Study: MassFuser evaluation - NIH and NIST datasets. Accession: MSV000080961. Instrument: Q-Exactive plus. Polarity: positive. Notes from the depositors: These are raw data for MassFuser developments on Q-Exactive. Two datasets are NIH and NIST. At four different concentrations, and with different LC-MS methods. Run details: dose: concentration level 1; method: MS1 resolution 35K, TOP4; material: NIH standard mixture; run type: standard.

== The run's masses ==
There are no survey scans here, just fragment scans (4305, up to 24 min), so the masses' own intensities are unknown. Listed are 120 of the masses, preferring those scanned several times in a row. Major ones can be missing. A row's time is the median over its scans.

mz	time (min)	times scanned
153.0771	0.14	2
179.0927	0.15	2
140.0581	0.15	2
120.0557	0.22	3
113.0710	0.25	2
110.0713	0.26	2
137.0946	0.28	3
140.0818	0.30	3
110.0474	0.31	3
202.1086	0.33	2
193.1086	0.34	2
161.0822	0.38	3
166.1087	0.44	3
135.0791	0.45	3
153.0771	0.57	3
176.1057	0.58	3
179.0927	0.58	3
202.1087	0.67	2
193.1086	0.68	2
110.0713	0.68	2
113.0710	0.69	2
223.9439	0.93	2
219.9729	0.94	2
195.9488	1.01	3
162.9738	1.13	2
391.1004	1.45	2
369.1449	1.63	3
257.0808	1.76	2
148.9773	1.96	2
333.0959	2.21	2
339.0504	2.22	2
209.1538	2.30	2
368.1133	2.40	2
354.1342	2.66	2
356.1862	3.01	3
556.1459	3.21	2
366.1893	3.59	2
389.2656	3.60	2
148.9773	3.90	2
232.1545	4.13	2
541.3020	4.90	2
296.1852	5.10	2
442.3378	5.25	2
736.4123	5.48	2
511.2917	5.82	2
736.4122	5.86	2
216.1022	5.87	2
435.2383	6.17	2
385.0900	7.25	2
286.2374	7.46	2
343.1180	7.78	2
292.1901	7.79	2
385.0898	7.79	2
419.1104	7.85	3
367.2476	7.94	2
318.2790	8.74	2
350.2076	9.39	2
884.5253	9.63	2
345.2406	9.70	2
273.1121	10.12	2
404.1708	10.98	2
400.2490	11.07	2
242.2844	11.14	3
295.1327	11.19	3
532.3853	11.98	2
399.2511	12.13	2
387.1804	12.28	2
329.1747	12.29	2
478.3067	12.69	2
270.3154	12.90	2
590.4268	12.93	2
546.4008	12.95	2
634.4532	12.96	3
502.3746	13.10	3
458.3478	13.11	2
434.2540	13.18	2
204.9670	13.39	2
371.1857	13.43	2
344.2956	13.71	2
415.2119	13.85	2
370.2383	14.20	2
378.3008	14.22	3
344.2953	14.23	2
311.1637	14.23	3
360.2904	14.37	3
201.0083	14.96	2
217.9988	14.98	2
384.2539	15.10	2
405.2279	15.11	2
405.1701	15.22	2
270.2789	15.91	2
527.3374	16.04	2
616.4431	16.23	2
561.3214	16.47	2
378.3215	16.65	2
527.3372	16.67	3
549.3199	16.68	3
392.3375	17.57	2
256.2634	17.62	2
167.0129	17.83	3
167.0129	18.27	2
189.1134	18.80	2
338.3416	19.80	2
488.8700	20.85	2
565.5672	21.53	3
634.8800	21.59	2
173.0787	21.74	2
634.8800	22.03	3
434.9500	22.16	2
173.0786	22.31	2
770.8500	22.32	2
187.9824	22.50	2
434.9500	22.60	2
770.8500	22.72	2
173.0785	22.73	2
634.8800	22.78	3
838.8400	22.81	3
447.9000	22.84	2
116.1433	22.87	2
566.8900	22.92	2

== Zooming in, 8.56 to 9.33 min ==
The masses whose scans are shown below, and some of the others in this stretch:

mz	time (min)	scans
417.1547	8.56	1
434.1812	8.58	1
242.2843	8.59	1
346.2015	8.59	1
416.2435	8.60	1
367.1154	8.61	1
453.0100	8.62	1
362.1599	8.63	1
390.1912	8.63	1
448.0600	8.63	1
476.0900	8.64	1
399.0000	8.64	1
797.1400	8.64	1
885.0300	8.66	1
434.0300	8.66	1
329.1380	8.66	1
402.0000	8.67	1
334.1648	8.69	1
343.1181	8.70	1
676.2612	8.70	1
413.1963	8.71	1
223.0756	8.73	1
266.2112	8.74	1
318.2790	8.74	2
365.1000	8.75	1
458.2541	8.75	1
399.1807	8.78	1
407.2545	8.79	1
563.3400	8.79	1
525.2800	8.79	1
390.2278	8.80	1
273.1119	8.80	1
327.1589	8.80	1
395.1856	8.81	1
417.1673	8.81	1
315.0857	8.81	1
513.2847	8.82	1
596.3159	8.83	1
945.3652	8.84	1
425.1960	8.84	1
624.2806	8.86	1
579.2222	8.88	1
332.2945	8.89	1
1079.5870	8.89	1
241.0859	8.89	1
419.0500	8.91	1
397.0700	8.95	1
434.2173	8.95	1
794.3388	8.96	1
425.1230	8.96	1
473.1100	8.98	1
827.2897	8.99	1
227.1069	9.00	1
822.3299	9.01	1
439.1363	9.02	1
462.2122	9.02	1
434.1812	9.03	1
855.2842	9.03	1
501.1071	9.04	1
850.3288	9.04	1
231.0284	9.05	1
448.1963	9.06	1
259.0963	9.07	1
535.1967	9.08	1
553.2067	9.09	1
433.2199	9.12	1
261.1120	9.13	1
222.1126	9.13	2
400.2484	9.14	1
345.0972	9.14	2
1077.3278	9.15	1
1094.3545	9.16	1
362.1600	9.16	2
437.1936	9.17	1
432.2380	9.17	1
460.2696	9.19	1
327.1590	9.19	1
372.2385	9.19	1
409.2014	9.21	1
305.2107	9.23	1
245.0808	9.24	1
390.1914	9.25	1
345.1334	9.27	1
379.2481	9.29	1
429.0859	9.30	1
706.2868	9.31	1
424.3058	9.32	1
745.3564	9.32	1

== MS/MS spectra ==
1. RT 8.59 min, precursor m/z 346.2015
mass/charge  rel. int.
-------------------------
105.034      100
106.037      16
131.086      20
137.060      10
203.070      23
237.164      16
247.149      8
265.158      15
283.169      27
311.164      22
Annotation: Ion formula C20H28NO4+; adduct and structure open.
Annotated peaks: 105.034 C7H5O+; 131.086 C10H11+; 137.060 C8H9O2+; 203.070 C12H11O3+ (C8H17NO lost); 237.164 C18H21+ (C2H7NO4 lost); 247.149 C19H19+; 265.158 C19H21O+; 283.169 C19H23O2+ (CH5NO2 lost); 311.164 C20H23O3+ (H2O + NH3 lost)

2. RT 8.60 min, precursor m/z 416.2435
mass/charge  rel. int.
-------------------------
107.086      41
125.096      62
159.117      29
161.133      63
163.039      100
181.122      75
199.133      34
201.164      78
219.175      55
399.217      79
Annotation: Likely formula C24H30O5 ([M+NH4]+, ion C24H34NO5+).
Annotated peaks: 107.086 C8H11+; 125.096 C8H13O+; 159.117 C12H15+; 161.133 C12H17+; 163.039 C9H7O3+; 181.122 C11H17O2+; 199.133 C11H19O3+; 201.164 C15H21+; 219.175 C15H23O+ (C9H11NO4 lost); 399.217 C24H31O5+ (NH3 lost)

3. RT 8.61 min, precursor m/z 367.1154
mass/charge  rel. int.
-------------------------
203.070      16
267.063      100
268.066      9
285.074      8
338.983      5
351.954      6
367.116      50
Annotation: Ion formula C19H20NaO6+; adduct and structure open. Likely class: Coumarins and derivatives.
Annotated peaks: 203.070 C12H11O3+ (C7H9NaO3 lost); 267.063 C14H12NaO4+ (C5H8O2 lost); 285.074 C14H14NaO5+ (C5H6O lost); 367.116 precursor

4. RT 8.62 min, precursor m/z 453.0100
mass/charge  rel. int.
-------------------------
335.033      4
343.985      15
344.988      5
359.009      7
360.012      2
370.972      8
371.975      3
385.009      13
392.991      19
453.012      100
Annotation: [M+Na]+ of C18H16Cl2O8. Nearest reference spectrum methyl dichloroasterrate, COC(=O)c1cc(O)cc(OC)c1Oc1c(Cl)c(C)c(Cl)c(O)c1C(=O)OC; the fit is partial, so an isomer is as likely. (Benzene and substituted derivatives).
Annotated peaks: 335.033 C16H12ClO6+ (C2H4ClNaO2 lost); 359.009 C15H13Cl2O6+ (C3H3NaO2 lost); 370.972 C15H9Cl2O7+ (C3H7NaO lost); 392.991 C16H12Cl2NaO6+ (C2H4O2 lost); 453.012 precursor

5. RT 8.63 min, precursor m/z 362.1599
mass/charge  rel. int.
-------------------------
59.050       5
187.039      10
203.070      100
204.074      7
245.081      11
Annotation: Lasepitin, C19H20O6, [M+NH4]+, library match (level 2). SMILES c12ccc3ccc(=O)oc3c1C(OC(=O)C(C)=CC)C(O)C(C)(C)O2. (Coumarins and derivatives).
Annotated peaks: 59.050 C3H7O+; 187.039 C11H7O3+ (C8H17NO3 lost); 203.070 C12H11O3+ (C7H13NO3 lost); 245.081 C14H13O4+ (*C1c2c(ccc3ccc(=O)oc23)OC(C)(C)C1O)

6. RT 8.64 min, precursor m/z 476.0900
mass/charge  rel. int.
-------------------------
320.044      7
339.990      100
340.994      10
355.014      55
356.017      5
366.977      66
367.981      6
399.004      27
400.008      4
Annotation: Likely formula C20H20Cl2O8 ([M+NH4]+, ion C20H24Cl2NO8+). Likely class: Benzene and substituted derivatives.
Candidates for C20H20Cl2O8 [M+NH4]+, with the chance of each: CCCOC(=O)c1c(O)c(Cl)c(C)c(Cl)c1Oc1c(OC)cc(O)cc1C(=O)OC (in silico): 18%; not listed: 82%
Annotated peaks: 320.044 C13H16Cl2NO4+ (C7H8O4 lost); 339.990 C15H10Cl2O5+•; 355.014 C16H13Cl2O5+ (C4H11NO3 lost); 399.004 C17H13Cl2O7+

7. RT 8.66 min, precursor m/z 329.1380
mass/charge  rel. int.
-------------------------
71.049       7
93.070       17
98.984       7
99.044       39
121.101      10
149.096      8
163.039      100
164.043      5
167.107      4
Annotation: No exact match. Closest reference: 7-[(E)-3-methyl-4-(4-methyl-5-oxo-2H-furan-2-yl)but-2-enoxy]chromen-2-one, CC(=CCOc1ccc2ccc(=O)oc2c1)CC1C=C(C)C(=O)O1 ([M+H]+ 327.1227), shifted by +2.0157 (+H2). (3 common, 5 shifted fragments) That gives C19H20O5 ([M+H]+). Probably two more hydrogens (a reduced form); the site is not known. The formula is firmer than the structure.
Annotated peaks: 71.049 C4H7O+; 93.070 C7H9+; 99.044 C5H7O2+; 121.101 C9H13+; 149.096 C10H13O+ (C9H8O4 lost); 163.039 C9H7O3+ (C10H14O2 lost)

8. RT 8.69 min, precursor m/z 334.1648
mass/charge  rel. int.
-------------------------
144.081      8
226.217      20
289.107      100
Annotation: Tentative composition C18H24NO5+.
Annotated peaks: 144.081 C10H10N+ (C8H14O5 lost); 289.107 C16H17O5+ (C2H7N lost)

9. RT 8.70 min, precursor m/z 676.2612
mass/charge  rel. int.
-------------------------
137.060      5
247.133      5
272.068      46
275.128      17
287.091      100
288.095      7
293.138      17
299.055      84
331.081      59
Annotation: Likely formula C33H38O14 ([M+NH4]+, ion C33H42NO14+). Likely class: Benzene and substituted derivatives.
Annotated peaks: 137.060 C8H9O2+; 247.133 C15H19O3+; 272.068 C15H12O5+•; 275.128 C16H19O4+; 287.091 C16H15O5+; 293.138 C16H21O5+; 299.055 C16H11O6+; 331.081 C17H15O7+

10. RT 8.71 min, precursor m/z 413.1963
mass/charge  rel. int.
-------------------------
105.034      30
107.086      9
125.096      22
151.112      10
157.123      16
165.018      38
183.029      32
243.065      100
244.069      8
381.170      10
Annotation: Tentative composition C24H29O6+. Another ion of the same compound would help confirm this.
Annotated peaks: 105.034 C7H5O+; 107.086 C8H11+; 125.096 C8H13O+; 151.112 C10H15O+; 157.123 C9H17O2+; 165.018 C8H5O4+; 183.029 C8H7O5+; 243.065 C14H11O4+ (C10H18O2 lost); 381.170 C23H25O5+ (CH4O lost)

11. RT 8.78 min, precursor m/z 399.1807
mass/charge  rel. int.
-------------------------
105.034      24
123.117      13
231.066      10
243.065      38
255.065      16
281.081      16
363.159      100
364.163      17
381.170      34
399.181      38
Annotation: Ion formula C23H27O6+; adduct and structure open. Likely class: Benzene and substituted derivatives.
Annotated peaks: 105.034 C7H5O+; 123.117 C9H15+; 231.066 C13H11O4+ (C10H16O2 lost); 243.065 C14H11O4+ (C9H16O2 lost); 255.065 C15H11O4+ (C8H16O2 lost); 281.081 C17H13O4+ (C6H14O2 lost); 363.159 C23H23O4+ (2 H2O lost); 381.170 C23H25O5+ (H2O lost); 399.181 precursor

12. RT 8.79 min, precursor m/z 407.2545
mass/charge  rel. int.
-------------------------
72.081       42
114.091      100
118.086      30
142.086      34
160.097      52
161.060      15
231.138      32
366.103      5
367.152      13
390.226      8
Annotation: Tentatively Purpuride D, CC(=O)NC(C(=O)OC1CCC(C)(C)C2C=CC3=C(COC3=O)C12C)C(C)C (C22H31NO5, [M+NH4]+).
Candidates for C22H31NO5 [M+NH4]+, with the chance of each: Purpuride D, CC(=O)NC(C(=O)OC1CCC(C)(C)C2C=CC3=C(COC3=O)C12C)C(C)C: 54%; not listed: 46%
Annotated peaks: 72.081 C4H10N+; 114.091 C6H12NO+; 118.086 C5H12NO2+; 142.086 C7H12NO2+; 160.097 C7H14NO3+; 161.060 C10H9O2+; 231.138 C15H19O2+ (C7H16N2O3 lost)

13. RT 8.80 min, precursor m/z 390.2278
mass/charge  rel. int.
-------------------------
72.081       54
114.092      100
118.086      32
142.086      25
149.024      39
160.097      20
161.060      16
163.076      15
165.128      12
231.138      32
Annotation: Appears at about the same time as scan 12, and the two masses fit one molecule, C22H31NO5, as [M+NH4]+ there and [M+H]+ here. So this ion is probably C22H32NO5+.
Annotated peaks: 72.081 C4H10N+; 114.092 C6H12NO+; 118.086 C5H12NO2+; 142.086 C7H12NO2+; 149.024 C8H5O3+; 160.097 C7H14NO3+; 161.060 C10H9O2+; 163.076 C10H11O2+; 165.128 C11H17O+; 231.138 C15H19O2+ (C7H13NO3 lost)

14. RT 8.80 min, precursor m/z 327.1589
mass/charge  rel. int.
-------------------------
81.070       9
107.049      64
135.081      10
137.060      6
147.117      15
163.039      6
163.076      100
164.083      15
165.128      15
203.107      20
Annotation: Ion formula C20H23O4+; adduct and structure open. Likely class: Dibenzylbutane lignans.
Annotated peaks: 81.070 C6H9+; 107.049 C7H7O+; 135.081 C9H11O+ (C11H12O3 lost); 137.060 C8H9O2+ (C12H14O2 lost); 147.117 C11H15+ (C9H8O4 lost); 163.039 C9H7O3+ (C11H16O lost); 163.076 C10H11O2+ (C10H12O2 lost); 164.083 C10H12O2+•; 165.128 C11H17O+ (C9H6O3 lost); 203.107 C13H15O2+ (C7H8O2 lost)

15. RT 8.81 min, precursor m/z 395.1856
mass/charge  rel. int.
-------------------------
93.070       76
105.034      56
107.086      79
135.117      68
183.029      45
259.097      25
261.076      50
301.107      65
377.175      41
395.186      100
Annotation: Ion formula C24H27O5+; adduct and structure open.
Annotated peaks: 93.070 C7H9+; 105.034 C7H5O+; 107.086 C8H11+; 135.117 C10H15+; 183.029 C8H7O5+; 259.097 C15H15O4+ (C9H12O lost); 261.076 C14H13O5+ (C10H14 lost); 301.107 C17H17O5+ (C7H10 lost); 377.175 C24H25O4+ (H2O lost); 395.186 precursor

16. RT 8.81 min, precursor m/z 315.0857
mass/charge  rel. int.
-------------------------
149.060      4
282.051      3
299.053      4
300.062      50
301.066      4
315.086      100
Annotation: Pectolinarigenin, COc1ccc(-c2cc(=O)c3c(O)c(OC)c(O)cc3o2)cc1 or a close isomer (C17H14O6, [M+H]+). Likely class: Flavonoids.
Candidates for C17H14O6 [M+H]+, with the chance of each: Pectolinarigenin, COc1ccc(-c2cc(=O)c3c(O)c(OC)c(O)cc3o2)cc1: 46%; ladanein, COc1ccc(-c2cc(=O)c3c(O)c(O)c(OC)cc3o2)cc1: 7%; not listed: 47%
Annotated peaks: 149.060 C9H9O2+ (C8H6O4 lost); 300.062 C16H12O6+•; 315.086 precursor

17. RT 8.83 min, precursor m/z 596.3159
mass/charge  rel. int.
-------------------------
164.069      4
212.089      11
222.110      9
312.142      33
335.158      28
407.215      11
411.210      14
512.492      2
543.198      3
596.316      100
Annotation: Likely formula C27H47N3O10 ([M+Na]+, ion C27H47N3NaO10+). Likely class: Peptidomimetics.
Candidates for C27H47N3O10 [M+Na]+, with the chance of each: COC(=O)C(NC(=O)C(C)OC(=O)C(NC(=O)C(OC(=O)C(NC(=O)C(C)O)C(C)C)C(C)C)C(C)C)C(C)C (in silico): 15%; CC(C)CC(NC(=O)C(C)OC(=O)C(NC(=O)C(OC(=O)C(NC(=O)C(C)O)C(C)C)C(C)C)C(C)C)C(=O)O (in silico): 4%; not listed: 81%
Annotated peaks: 164.069 C7H11NNaO2+; 212.089 C8H15NNaO4+; 222.110 C10H17NNaO3+; 335.158 C15H24N2NaO5+; 407.215 C19H32N2NaO6+ (C8H15NO4 lost); 411.210 C18H32N2NaO7+ (C9H15NO3 lost); 596.316 precursor

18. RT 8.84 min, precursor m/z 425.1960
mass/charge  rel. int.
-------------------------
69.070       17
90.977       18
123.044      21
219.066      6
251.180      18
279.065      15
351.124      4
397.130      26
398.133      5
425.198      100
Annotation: Tentative composition C25H29O6+.
Candidates for C25H28O6 [M+H]+, with the chance of each: C=C(C)C(O)Cc1c(O)c(CC=C(C)C)cc2c1OCC(c1ccc(O)cc1O)C2=O: 13%; C=C(C)C(O)Cc1cc2c(c(CC=C(C)C)c1O)OCC(c1ccc(O)cc1O)C2=O: 7%; not listed: 80%
Annotated peaks: 69.070 C5H9+; 123.044 C7H7O2+; 219.066 C12H11O4+; 251.180 C19H23+ (C6H6O6 lost); 279.065 C17H11O4+ (C8H18O2 lost); 351.124 C21H19O5+ (C4H10O lost); 425.198 precursor

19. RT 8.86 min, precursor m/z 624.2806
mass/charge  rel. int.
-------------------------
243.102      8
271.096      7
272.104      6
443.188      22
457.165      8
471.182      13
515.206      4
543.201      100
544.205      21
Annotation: Ion formula C34H42NO10+; adduct and structure open.
Annotated peaks: 243.102 C15H15O3+; 271.096 C16H15O4+; 443.188 C31H25NO2+•; 515.206 C31H31O7+; 543.201 C32H31O8+

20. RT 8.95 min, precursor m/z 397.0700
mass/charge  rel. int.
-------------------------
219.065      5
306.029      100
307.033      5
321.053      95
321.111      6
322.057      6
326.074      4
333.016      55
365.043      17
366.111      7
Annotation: Tentative composition C18H18ClO8+. Likely class: Benzene and substituted derivatives.
Candidates for C18H17ClO8 [M+H]+, with the chance of each: Penicillither, COC(=O)c1cc(O)cc(OC)c1Oc1c(Cl)c(C)cc(O)c1C(=O)OC: 12%; methyl chloroasterrate, COC(=O)c1cc(O)cc(OC)c1Oc1cc(C)c(Cl)c(O)c1C(=O)OC: 10%; Chrysine D, COC(=O)c1c(O)cc(C)c(Cl)c1Oc1c(OC)cc(OC)cc1C(=O)O: 5%; Pestalotether C, COC(=O)c1cc(OC)c(Cl)c(Oc2cc(C)cc(O)c2C(=O)OC)c1O: 4%; Pestalotether A, COC(=O)c1cc(OC)c(Cl)c(O)c1Oc1cc(C)cc(O)c1C(=O)OC: 3%; not listed: 66%
Annotated peaks: 219.065 C12H11O4+ (C6H7ClO4 lost); 306.029 C15H11ClO5+•; 321.053 C16H14ClO5+ (C2H4O3 lost); 333.016 C16H10ClO6+; 365.043 C17H14ClO7+ (CH4O lost)

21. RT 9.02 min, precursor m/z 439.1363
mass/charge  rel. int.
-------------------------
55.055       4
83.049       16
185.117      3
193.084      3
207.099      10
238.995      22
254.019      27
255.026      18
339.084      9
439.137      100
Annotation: Ion formula C22H24NaO8+; adduct and structure open. Likely class: Coumarins and derivatives.
Annotated peaks: 55.055 C4H7+; 83.049 C5H7O+; 185.117 C10H17O3+; 193.084 C9H14NaO3+; 207.099 C10H16NaO3+; 254.019 C12H7NaO5+•; 255.026 C12H8NaO5+ (C10H16O3 lost); 339.084 C17H16NaO6+ (C5H8O2 lost); 439.137 precursor

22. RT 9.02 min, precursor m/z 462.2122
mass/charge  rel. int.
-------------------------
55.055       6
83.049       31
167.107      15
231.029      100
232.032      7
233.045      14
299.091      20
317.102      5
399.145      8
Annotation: Likely formula C24H28O8 ([M+NH4]+, ion C24H32NO8+). Likely class: Coumarins and derivatives.
Candidates for C24H28O8 [M+NH4]+, with the chance of each: CC=C(C)C(=O)OC(COc1c2occc2c(OC)c2ccc(=O)oc12)C(C)(C)OCC (in silico): 20%; not listed: 80%
Annotated peaks: 55.055 C4H7+; 83.049 C5H7O+; 167.107 C10H15O2+; 231.029 C12H7O5+; 233.045 C12H9O5+; 299.091 C17H15O5+ (C7H17NO3 lost); 317.102 C17H17O6+ (C7H15NO2 lost); 399.145 C22H23O7+

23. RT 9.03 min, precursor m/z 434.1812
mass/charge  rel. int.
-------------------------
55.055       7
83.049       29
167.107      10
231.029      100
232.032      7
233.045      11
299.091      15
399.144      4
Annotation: Neutral formula C22H24O8 ([M+NH4]+); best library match [3-hydroxy-1-(4-methoxy-7-oxofuro[3,2-g]chromen-9-yl)oxy-3-methylbutan-2-yl] (E)-2-methylbut-2-enoate, SMILES CC=C(C)C(=O)OC(COc1c2occc2c(OC)c2ccc(=O)oc12)C(C)(C)O. (Phenylpropanoids and polyketides / Coumarins and derivatives).
Annotated peaks: 55.055 C4H7+ (*C(C)=CC); 83.049 C5H7O+ (*C(=O)C(C)=CC); 167.107 C10H15O2+; 231.029 C12H7O5+ (*Oc1c2occc2c(OC)c2ccc(=O)oc12); 233.045 C12H9O5+ (*Oc1c2occc2c(OC)c2ccc(=O)oc12); 299.091 C17H15O5+ (C5H13NO3 lost)

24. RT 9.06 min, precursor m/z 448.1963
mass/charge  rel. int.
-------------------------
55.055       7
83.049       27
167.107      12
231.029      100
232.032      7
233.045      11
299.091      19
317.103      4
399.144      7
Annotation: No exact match. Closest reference: [3-hydroxy-1-(4-methoxy-7-oxofuro[3,2-g]chromen-9-yl)oxy-3-methylbutan-2-yl] (E)-2-methylbut-2-enoate, CC=C(C)C(=O)OC(COc1c2occc2c(OC)c2ccc(=O)oc12)C(C)(C)O ([M+NH4]+ 434.1809), shifted by +14.0157 (+CH2). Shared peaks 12, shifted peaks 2. Ion C23H30NO8+, neutral C23H26O8. Likely change: one more CH2 (methylated form or homolog). The formula is firmer than the structure.
Annotated peaks: 55.055 C4H7+; 83.049 C5H7O+; 167.107 C10H15O2+; 231.029 C12H7O5+; 233.045 C12H9O5+; 299.091 C17H15O5+ (C6H15NO3 lost); 317.103 C17H17O6+ (C6H13NO2 lost); 399.144 C22H23O7+

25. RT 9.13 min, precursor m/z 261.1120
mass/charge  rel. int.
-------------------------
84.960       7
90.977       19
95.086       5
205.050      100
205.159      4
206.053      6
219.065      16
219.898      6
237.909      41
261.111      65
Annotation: Neutral losses: C3H6 to 219.065, C4H8 to 205.050. Fragments with one fitting formula: 95.086 C7H11+. Formula: undetermined. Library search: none.

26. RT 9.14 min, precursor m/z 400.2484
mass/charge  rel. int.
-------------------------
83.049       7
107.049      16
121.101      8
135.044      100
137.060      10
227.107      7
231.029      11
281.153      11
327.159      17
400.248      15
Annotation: Ion formula C24H34NO4+; adduct and structure open. Likely class: Benzodioxoles.
Annotated peaks: 83.049 C5H7O+; 107.049 C7H7O+; 121.101 C9H13+; 135.044 C8H7O2+; 137.060 C8H9O2+; 227.107 C15H15O2+ (C9H19NO2 lost); 281.153 C19H21O2+ (C5H13NO2 lost); 327.159 C20H23O4+ (C4H11N lost); 400.248 precursor

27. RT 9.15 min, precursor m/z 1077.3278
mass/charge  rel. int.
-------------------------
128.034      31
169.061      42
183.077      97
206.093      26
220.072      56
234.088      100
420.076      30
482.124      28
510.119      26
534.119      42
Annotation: Tentative: Berninamycin C (C48H48N14O14S, [M+H]+), c12nc(co1)-c1nc(C(=O)NC(=C)C(=N)O)ccc1-c1nc(cs1)C(O)=NC(C(C)O)C(O)=NC(=CC)c1nc(c(C)o1)C(O)=NC(=C)C(O)=NC(C(C)(C)O)C(O)=NC(=C)c1nc(c(C)o1)C(O)=NC(=C)C(O)=NC2=C, or a close isomer. Compound class: Organic acids and derivatives / Carboxylic acids and derivatives.
Annotated peaks: 128.034 C5H6NO3+; 169.061 C7H9N2O3+

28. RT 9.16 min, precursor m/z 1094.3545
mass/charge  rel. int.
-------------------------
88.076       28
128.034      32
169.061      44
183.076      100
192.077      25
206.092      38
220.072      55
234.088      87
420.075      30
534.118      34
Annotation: Appears at about the same time as scan 27, and together they fit one molecule, C48H48N14O14S, as [M+H]+ there and [M+NH4]+ here. [M+NH4]+ of C48H48N14O14S. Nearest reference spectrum Berninamycin C, C=C1N=C(O)c2nc(oc2C)C(=C)N=C(O)C(C(C)(C)O)N=C(O)C(=C)N=C(O)c2nc(oc2C)C(=CC)N=C(O)C(C(C)O)N=C(O)c2csc(n2)-c2ccc(C(=O)NC(=C)C(=N)O)nc2-c2coc(n2)C(=C)N=C1O; the fit is partial, so an isomer is as likely. Belongs to Organic acids and derivatives / Carboxylic acids and derivatives.
Annotated peaks: 88.076 C4H10NO+; 128.034 C5H6NO3+; 169.061 C7H9N2O3+; 183.076 C8H11N2O3+; 192.077 C9H10N3O2+; 206.092 C10H12N3O2+

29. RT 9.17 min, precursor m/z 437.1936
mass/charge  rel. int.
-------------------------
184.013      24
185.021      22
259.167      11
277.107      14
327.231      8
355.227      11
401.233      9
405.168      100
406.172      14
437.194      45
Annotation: Likely formula C24H30O6 ([M+Na]+, ion C24H30NaO6+).
Annotated peaks: 184.013 C9H5NaO3+•; 185.021 C9H6NaO3+; 259.167 C15H24NaO2+ (C9H6O4 lost); 277.107 C15H17O5+ (C9H13NaO lost); 405.168 C23H26NaO5+ (CH4O lost); 437.194 precursor

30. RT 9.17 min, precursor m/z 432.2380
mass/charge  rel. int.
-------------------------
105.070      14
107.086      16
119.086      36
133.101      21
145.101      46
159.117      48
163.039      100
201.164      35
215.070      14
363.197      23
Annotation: Likely formula C24H30O6 ([M+NH4]+, ion C24H34NO6+).
Annotated peaks: 105.070 C8H9+; 107.086 C8H11+; 119.086 C9H11+; 133.101 C10H13+; 145.101 C11H13+; 159.117 C12H15+; 163.039 C9H7O3+; 201.164 C15H21+; 215.070 C13H11O3+

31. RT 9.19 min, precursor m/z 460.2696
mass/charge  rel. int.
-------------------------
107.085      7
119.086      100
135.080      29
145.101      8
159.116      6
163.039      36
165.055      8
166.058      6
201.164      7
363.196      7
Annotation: Likely formula C26H34O6 ([M+NH4]+, ion C26H38NO6+).
Candidates for C26H34O6 [M+NH4]+, with the chance of each: 3-O-Acetylepisamarcandin, CC(=O)OC1CCC2(C)C(COc3ccc4ccc(=O)oc4c3)C(C)(O)CCC2C1(C)C: 13%; not listed: 87%
Annotated peaks: 107.085 C8H11+; 119.086 C9H11+; 135.080 C9H11O+; 145.101 C11H13+; 159.116 C12H15+; 163.039 C9H7O3+; 165.055 C9H9O3+; 201.164 C15H21+; 363.196 C24H27O3+

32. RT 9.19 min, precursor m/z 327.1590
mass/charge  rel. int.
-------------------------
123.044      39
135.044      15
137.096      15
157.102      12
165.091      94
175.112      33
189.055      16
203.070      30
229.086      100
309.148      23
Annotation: Ion formula C20H23O4+; adduct and structure open.
Annotated peaks: 123.044 C7H7O2+; 135.044 C8H7O2+ (C12H16O2 lost); 137.096 C9H13O+ (C11H10O3 lost); 157.102 C12H13+ (C8H10O4 lost); 165.091 C10H13O2+ (C10H10O2 lost); 175.112 C12H15O+ (C8H8O3 lost); 189.055 C11H9O3+ (C9H14O lost); 203.070 C12H11O3+ (C8H12O lost); 229.086 C14H13O3+ (C6H10O lost); 309.148 C20H21O3+ (H2O lost)

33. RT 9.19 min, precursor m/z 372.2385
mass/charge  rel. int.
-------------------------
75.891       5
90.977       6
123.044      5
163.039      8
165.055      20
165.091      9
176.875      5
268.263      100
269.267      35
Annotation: Fragments with one fitting formula: 165.091 C10H13O2+, 123.044 C7H7O2+. Formula: undetermined. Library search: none.

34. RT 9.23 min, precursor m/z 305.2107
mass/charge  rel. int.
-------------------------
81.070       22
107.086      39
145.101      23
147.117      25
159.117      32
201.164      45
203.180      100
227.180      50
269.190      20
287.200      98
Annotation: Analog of 4-hydroxy-6-[2-(2-methyl-1,2,4a,5,6,7,8,8a-octahydronaphthalen-1-yl)ethyl]oxan-2-one (CC1C=CC2CCCCC2C1CCC1CC(O)CC(=O)O1); mass difference +12.0000, +C. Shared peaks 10, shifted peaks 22. Formula C19H28O3, [M+H]+. The scaffold is a hypothesis.
Annotated peaks: 81.070 C6H9+; 107.086 C8H11+ (C11H18O3 lost); 145.101 C11H13+ (C8H16O3 lost); 147.117 C11H15+ (C8H14O3 lost); 159.117 C12H15+ (C7H14O3 lost); 201.164 C15H21+ (C4H8O3 lost); 227.180 C17H23+ (C2H6O3 lost); 269.190 C19H25O+ (2 H2O lost); 287.200 C19H27O2+ (H2O lost)

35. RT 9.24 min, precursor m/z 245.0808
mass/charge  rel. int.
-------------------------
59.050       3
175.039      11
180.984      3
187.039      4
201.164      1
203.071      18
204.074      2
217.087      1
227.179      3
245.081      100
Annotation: Ion formula C14H13O4+; adduct and structure open. Likely class: Coumarins and derivatives. Possibly formed in the source.
Annotated peaks: 59.050 C3H7O+ (C11H6O3 lost); 175.039 C10H7O3+ (C4H6O lost); 187.039 C11H7O3+ (C3H6O lost); 203.071 C12H11O3+ (C2H2O lost); 245.081 precursor

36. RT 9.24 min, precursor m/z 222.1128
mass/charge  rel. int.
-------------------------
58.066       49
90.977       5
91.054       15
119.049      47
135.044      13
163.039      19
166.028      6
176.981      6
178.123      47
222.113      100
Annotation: Ion formula C12H16NO3+; adduct and structure open.
Candidates for C12H16NO3 [M]+, with the chance of each: C[N+](C)(C)CC(=O)c1ccc(C(=O)O)cc1 (in silico): 9%; C[N+](C)(C)C(C(=O)O)C(=O)c1ccccc1 (in silico): 7%; not listed: 84%
Annotated peaks: 58.066 C3H8N+ (C9H8O3 lost); 91.054 C7H7+ (C5H9NO3 lost); 119.049 C8H7O+ (C4H9NO2 lost); 135.044 C8H7O2+ (C4H9NO lost); 163.039 C9H7O3+ (C3H9N lost); 178.123 C11H16NO+ (CO2 lost); 222.113 precursor

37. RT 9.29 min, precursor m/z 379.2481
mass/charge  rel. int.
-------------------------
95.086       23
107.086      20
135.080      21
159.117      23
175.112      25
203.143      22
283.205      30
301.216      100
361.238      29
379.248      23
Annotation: Neutral formula C22H34O5 ([M+H]+); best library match 5-[5-(acetyloxymethyl)-1,2,4a-trimethyl-7-oxo-3,4,8,8a-tetrahydro-2H-naphthalen-1-yl]-3-methylpentanoic acid, SMILES CC(=O)OCC1=CC(=O)CC2C1(C)CCC(C)C2(C)CCC(C)CC(=O)O. (Lipids and lipid-like molecules > Prenol lipids).
Annotated peaks: 95.086 C7H11+; 107.086 C8H11+; 135.080 C9H11O+; 159.117 C12H15+; 175.112 C12H15O+; 203.143 C14H19O+ (C8H16O4 lost); 283.205 C20H27O+; 301.216 C20H29O2+ (C2H6O3 lost); 361.238 C22H33O4+ (H2O lost); 379.248 precursor

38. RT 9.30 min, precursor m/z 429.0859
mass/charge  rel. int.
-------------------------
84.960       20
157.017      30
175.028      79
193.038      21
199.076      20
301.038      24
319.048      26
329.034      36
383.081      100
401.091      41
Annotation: Neutral losses: CO to 401.091, CH2O2 to 383.081. Formula: undetermined. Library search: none.

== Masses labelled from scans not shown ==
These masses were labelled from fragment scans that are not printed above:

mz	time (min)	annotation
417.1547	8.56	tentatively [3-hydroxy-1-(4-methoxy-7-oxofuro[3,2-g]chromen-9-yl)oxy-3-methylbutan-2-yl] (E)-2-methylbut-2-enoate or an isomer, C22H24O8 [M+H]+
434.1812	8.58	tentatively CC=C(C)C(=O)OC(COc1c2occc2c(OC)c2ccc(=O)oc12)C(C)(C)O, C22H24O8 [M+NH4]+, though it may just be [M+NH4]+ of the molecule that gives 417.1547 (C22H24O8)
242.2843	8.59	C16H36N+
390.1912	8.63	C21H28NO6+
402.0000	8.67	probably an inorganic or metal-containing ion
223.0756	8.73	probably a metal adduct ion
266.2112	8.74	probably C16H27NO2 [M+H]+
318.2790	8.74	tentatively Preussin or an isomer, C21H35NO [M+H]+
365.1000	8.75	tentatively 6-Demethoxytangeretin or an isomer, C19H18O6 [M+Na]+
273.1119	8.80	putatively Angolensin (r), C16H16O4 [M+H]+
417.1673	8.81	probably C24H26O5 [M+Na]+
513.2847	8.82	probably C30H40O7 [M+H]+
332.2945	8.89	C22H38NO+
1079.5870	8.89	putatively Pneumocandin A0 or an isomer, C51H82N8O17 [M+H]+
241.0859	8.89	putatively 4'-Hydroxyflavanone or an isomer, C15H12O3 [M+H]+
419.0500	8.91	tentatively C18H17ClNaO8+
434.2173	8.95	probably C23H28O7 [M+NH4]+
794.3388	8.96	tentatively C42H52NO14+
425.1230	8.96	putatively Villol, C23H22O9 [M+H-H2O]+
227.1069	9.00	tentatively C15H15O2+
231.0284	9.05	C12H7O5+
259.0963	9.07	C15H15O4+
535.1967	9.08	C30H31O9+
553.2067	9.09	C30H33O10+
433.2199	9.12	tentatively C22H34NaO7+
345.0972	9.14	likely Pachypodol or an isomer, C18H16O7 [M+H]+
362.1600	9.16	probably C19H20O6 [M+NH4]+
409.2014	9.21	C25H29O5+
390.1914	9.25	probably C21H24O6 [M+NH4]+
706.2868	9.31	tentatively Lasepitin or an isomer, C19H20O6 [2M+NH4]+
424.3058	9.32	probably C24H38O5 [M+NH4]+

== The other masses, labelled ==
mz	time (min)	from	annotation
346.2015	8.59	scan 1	C20H28NO4+
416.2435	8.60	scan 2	probably C24H30O5 [M+NH4]+
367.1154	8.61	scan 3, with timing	probably [M+Na]+ of the molecule that gives 362.1599 (putatively Lasepitin)
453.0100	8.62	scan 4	tentatively methyl dichloroasterrate or an isomer, C18H16Cl2O8 [M+Na]+
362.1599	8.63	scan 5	putatively Lasepitin, C19H20O6 [M+NH4]+
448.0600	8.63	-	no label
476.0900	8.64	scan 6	probably C20H20Cl2O8 [M+NH4]+
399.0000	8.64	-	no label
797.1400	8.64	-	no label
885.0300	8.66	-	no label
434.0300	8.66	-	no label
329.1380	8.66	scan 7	probably C19H20O5 [M+H]+
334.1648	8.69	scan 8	tentatively C18H24NO5+
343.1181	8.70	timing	probably [M+H]+ of the molecule that gives 365.1000 (tentatively 6-Demethoxytangeretin or an isomer)
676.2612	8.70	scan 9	probably C33H38O14 [M+NH4]+
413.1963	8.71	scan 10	tentatively C24H29O6+
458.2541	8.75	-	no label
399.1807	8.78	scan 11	C23H27O6+
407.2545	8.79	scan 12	tentatively Purpuride D, C22H31NO5 [M+NH4]+
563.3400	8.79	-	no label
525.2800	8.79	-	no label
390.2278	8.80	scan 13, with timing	probably [M+H]+ of the molecule that gives 407.2545 (tentatively Purpuride D)
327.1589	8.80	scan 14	C20H23O4+
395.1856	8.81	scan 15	C24H27O5+
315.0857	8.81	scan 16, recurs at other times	Pectolinarigenin or an isomer, C17H14O6 [M+H]+ (perhaps background, or a peak's tail)
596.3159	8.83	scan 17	probably C27H47N3O10 [M+Na]+
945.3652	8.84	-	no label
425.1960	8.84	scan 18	tentatively C25H29O6+
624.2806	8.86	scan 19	C34H42NO10+
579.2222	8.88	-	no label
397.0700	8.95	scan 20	tentatively C18H18ClO8+
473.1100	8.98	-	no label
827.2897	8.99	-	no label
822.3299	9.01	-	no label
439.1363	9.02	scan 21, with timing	probably [M+Na]+ of the molecule that gives 434.1812 (C22H24O8)
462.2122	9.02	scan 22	probably C24H28O8 [M+NH4]+
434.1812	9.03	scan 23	putatively [3-hydroxy-1-(4-methoxy-7-oxofuro[3,2-g]chromen-9-yl)oxy-3-methylbutan-2-yl] (E)-2-methylbut-2-enoate, C22H24O8 [M+NH4]+
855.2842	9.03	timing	probably [2M+Na]+ of the molecule that gives 434.1812 (C22H24O8)
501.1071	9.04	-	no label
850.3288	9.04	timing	probably [2M+NH4]+ of the molecule that gives 434.1812 (C22H24O8)
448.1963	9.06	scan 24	probably C23H26O8 [M+NH4]+
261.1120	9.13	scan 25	no label
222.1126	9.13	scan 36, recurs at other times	C12H16NO3+ (perhaps background, or a peak's tail)
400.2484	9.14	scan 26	C24H34NO4+
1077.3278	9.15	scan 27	tentatively Berninamycin C or an isomer, C48H48N14O14S [M+H]+
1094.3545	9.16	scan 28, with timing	probably [M+NH4]+ of the molecule that gives 1077.3278 (tentatively Berninamycin C or an isomer)
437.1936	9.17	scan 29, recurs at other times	probably C24H30O6 [M+Na]+ (perhaps background, or a peak's tail)
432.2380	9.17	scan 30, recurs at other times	probably C24H30O6 [M+NH4]+ (perhaps background, or a peak's tail)
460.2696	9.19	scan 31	probably C26H34O6 [M+NH4]+
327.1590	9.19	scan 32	C20H23O4+
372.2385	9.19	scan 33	no label
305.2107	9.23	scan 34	probably C19H28O3 [M+H]+
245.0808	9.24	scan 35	C14H13O4+
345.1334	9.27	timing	probably [M+H]+ of the molecule that gives 706.2868 (tentatively Lasepitin or an isomer)
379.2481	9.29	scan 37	putatively 5-[5-(acetyloxymethyl)-1,2,4a-trimethyl-7-oxo-3,4,8,8a-tetrahydro-2H-naphthalen-1-yl]-3-methylpentanoic acid, C22H34O5 [M+H]+
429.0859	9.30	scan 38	no label
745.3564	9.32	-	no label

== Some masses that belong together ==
- At 8.63 min, 2 masses probably come from one molecule, putatively Lasepitin (C19H20O6): 362.1599 [M+NH4]+ and 367.1154 [M+Na]+.
- At 8.75 min, 2 masses probably come from one molecule, tentatively 6-Demethoxytangeretin or an isomer (C19H18O6): 365.1000 [M+Na]+ and 343.1181 [M+H]+.
- At 8.79 min, 2 masses probably come from one molecule, tentatively Purpuride D (C22H31NO5): 407.2545 [M+NH4]+ and 390.2278 [M+H]+.
- At 9.03 min, 4 masses probably come from one molecule, putatively [3-hydroxy-1-(4-methoxy-7-oxofuro[3,2-g]chromen-9-yl)oxy-3-methylbutan-2-yl] (E)-2-methylbut-2-enoate (C22H24O8): 434.1812 [M+NH4]+, 439.1363 [M+Na]+, 855.2842 [2M+Na]+ and 850.3288 [2M+NH4]+.
- At 9.15 min, 2 masses probably come from one molecule, tentatively Berninamycin C or an isomer (C48H48N14O14S): 1077.3278 [M+H]+ and 1094.3545 [M+NH4]+.
- At 9.31 min, 2 masses probably come from one molecule, tentatively Lasepitin or an isomer (C19H20O6): 706.2868 [2M+NH4]+ and 345.1334 [M+H]+.